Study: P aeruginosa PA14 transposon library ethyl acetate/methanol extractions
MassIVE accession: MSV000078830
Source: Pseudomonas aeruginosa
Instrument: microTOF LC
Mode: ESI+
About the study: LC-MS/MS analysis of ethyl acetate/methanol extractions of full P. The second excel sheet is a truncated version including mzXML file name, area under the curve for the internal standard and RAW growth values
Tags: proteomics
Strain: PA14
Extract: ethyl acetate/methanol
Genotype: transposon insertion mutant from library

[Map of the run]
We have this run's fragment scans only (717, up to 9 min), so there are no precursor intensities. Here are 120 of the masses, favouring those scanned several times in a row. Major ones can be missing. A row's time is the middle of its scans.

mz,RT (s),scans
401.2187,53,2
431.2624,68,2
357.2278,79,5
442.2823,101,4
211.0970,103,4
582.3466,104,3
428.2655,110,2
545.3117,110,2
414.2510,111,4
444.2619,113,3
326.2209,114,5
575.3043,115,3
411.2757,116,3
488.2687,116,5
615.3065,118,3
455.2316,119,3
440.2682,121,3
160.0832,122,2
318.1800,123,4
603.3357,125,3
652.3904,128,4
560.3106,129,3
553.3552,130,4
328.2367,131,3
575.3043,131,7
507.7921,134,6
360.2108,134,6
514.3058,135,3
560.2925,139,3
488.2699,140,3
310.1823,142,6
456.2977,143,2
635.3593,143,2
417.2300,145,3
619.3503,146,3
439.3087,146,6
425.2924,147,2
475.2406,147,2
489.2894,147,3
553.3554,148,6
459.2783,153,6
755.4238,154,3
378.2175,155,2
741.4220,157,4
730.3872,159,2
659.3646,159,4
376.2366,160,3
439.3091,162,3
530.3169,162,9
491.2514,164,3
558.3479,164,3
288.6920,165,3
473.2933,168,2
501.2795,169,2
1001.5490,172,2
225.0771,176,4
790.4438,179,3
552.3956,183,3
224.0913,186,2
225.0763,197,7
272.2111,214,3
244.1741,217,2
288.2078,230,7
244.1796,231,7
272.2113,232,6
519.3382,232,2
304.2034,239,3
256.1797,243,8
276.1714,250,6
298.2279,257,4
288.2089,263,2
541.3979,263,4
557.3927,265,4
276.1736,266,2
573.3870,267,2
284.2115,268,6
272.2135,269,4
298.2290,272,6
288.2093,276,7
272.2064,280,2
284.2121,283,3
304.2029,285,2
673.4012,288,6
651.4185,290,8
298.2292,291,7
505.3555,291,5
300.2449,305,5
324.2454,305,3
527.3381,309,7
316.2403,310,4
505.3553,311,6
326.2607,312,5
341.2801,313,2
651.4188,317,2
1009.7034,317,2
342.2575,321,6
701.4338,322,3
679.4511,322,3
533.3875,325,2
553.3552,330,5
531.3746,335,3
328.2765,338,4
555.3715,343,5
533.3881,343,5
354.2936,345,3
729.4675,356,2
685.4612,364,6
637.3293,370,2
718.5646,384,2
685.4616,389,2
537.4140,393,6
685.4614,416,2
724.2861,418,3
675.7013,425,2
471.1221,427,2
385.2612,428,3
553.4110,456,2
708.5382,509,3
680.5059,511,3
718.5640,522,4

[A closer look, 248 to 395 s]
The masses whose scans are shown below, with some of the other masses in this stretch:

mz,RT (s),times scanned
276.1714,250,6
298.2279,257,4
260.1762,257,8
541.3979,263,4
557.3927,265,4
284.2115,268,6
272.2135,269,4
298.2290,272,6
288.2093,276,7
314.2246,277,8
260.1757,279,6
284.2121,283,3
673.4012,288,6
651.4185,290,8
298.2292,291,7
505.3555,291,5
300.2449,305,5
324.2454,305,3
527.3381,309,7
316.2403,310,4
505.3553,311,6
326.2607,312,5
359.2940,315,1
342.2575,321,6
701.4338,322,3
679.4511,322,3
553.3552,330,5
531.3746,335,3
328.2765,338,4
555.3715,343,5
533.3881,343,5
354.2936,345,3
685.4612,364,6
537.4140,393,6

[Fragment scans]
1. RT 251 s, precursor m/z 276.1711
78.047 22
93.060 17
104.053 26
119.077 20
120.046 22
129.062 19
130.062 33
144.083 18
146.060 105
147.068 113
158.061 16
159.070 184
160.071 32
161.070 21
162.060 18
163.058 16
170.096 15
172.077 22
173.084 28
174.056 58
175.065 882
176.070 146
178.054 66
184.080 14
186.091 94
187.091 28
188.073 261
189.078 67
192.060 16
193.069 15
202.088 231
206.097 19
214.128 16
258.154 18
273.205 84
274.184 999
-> Best ion formula, uncertain: C15H22N3O2+. This spectrum alone may not be enough to confirm it.
Assigned peaks: 146.060 C9H8NO+ | 174.056 C10H8NO2+ | 186.091 C12H12NO+ | 202.088 C12H12NO2+
Chance of each structure for C15H21N3O2 [M+H]+: 0.14 3-(4-aminobutyl)-6-benzylpiperazine-2,5-dione, NCCCCC1NC(=O)C(Cc2ccccc2)NC1=O | 0.86 other

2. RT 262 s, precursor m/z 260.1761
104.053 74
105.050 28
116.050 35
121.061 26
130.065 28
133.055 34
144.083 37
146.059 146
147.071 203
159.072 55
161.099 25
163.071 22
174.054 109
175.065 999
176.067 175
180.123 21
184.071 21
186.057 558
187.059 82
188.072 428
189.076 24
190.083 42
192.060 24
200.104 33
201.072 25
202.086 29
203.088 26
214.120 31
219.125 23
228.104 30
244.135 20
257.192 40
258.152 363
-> Reads as calcium adduct ion (CaC11H28N2O2+).

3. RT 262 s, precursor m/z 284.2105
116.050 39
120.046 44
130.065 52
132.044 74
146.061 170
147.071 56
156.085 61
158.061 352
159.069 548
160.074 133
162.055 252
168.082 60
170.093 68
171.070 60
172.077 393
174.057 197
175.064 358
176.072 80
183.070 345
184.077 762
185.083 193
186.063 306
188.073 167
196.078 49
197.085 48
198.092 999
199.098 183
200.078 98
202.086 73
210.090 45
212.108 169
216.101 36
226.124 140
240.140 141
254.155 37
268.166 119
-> Reads as calcium adduct ion (CaC14H32N2O+).

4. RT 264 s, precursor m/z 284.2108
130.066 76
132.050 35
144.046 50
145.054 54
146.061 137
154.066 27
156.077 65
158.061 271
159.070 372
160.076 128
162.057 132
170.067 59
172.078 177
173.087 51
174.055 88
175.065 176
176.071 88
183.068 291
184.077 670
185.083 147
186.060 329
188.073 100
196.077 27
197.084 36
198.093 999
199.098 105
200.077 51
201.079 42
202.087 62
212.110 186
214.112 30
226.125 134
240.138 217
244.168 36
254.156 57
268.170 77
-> Reads as calcium adduct ion (CaC14H32N2O+).

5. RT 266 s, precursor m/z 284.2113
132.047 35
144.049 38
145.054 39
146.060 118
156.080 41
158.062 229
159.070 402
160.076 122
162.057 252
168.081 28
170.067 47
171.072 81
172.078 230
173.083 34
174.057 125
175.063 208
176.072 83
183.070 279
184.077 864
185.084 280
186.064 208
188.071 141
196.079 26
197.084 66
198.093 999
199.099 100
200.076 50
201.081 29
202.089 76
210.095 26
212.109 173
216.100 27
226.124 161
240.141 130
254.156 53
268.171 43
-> Reads as calcium adduct ion (CaC14H32N2O+).

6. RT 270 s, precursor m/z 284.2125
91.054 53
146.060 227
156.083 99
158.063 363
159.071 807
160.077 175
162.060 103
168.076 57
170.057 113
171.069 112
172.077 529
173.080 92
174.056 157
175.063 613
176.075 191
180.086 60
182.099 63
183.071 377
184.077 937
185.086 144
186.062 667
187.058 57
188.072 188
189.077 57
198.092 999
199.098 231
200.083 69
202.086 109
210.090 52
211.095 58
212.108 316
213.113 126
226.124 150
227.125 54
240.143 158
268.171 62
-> Reads as calcium adduct ion (CaC14H32N2O+).

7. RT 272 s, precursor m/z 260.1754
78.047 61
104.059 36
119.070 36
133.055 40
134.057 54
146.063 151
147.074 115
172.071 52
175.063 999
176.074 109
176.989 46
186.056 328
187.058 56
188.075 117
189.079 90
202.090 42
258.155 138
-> Reads as calcium adduct ion (CaC11H28N2O2+).

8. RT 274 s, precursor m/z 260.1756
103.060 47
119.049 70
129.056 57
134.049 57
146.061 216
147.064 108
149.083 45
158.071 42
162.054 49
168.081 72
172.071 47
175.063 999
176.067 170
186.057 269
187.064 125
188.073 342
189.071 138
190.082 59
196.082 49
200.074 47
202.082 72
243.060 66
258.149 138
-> Reads as calcium adduct ion (CaC11H28N2O2+).

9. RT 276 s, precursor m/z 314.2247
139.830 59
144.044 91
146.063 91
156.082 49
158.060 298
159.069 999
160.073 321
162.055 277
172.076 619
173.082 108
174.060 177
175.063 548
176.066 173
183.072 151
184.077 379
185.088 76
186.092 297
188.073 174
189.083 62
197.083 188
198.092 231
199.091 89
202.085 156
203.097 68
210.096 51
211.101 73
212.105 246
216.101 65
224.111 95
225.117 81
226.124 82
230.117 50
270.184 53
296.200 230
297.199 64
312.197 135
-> Reads as calcium adduct ion (CaC17H33NNa+).

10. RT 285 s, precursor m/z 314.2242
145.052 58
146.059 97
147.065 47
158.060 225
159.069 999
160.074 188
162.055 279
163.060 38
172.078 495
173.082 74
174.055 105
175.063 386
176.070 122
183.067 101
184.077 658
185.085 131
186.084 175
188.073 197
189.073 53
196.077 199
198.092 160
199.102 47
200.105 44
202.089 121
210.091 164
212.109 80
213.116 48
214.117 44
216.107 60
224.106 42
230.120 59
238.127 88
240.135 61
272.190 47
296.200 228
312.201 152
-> Reads as calcium adduct ion (CaC17H33NNa+).

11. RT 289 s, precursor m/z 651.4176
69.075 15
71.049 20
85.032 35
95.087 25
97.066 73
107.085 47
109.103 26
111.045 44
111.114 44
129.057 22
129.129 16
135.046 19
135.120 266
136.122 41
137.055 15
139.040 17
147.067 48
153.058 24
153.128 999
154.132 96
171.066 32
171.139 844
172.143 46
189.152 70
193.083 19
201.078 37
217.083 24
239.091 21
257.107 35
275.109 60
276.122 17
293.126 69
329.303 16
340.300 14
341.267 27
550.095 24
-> Best ion formula, uncertain: C36H59O10+. This scan alone may not settle the call.
Assigned peaks: 97.066 C6H9O+ | 107.085 C8H11+ | 111.045 C6H7O2+ | 153.128 C10H17O+ | 171.139 C10H19O2+ | 275.109 C19H15O2+ | 293.126 C12H21O8+

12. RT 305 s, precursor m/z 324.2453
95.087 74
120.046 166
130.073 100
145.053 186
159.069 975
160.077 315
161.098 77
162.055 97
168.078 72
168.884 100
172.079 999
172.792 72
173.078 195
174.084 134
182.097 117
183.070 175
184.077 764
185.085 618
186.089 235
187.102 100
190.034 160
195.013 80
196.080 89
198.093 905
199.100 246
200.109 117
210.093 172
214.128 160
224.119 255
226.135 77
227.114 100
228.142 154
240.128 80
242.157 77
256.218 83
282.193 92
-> Reads as calcium adduct ion (CaC17H36N2O+).

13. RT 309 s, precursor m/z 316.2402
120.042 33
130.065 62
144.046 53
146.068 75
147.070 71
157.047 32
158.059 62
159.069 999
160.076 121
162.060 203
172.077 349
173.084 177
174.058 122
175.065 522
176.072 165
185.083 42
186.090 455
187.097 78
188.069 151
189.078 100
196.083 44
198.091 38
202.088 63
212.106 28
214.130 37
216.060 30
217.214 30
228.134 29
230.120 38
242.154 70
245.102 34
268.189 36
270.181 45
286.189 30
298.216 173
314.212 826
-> Reads as calcium adduct ion (CaC15H36N2O2+). This scan alone may not settle the call.

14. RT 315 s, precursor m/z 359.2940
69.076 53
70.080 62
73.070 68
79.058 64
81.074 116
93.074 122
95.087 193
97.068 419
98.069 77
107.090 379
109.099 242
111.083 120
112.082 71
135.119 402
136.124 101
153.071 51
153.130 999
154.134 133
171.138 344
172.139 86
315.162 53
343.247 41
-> Best ion formula, uncertain: C24H39O2+. May be an in-source fragment. Much of the strong signal is not assigned to this ion.

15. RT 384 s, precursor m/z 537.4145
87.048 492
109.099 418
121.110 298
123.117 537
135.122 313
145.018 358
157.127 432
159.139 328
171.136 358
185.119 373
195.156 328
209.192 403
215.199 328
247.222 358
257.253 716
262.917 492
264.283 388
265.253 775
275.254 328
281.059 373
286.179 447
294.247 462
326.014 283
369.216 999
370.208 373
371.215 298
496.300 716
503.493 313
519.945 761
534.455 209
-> Best ion formula, uncertain: C32H57O6+.

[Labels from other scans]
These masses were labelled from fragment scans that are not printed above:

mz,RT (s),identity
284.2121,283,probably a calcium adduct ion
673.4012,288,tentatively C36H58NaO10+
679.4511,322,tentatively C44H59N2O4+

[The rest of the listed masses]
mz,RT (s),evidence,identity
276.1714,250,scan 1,tentatively C15H22N3O2+
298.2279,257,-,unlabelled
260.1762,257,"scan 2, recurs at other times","probably a calcium adduct ion (perhaps background, or a peak's tail)"
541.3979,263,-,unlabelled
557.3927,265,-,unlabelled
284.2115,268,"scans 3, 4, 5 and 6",probably a calcium adduct ion
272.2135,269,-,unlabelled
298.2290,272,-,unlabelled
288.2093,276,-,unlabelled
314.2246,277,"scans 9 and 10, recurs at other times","probably a calcium adduct ion (perhaps background, or a peak's tail)"
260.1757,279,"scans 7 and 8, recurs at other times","probably a calcium adduct ion (perhaps background, or a peak's tail)"
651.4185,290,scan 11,tentatively C36H59O10+
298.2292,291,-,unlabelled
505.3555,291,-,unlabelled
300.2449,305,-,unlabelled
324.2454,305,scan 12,probably a calcium adduct ion
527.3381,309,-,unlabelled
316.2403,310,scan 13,probably a calcium adduct ion
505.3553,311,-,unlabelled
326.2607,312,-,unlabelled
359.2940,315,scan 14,tentatively C24H39O2+ (the spectrum may be mixed)
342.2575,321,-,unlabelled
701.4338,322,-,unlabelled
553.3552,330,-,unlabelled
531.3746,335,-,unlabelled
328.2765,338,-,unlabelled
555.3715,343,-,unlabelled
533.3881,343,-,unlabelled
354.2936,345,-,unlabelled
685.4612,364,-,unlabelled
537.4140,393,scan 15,tentatively C32H57O6+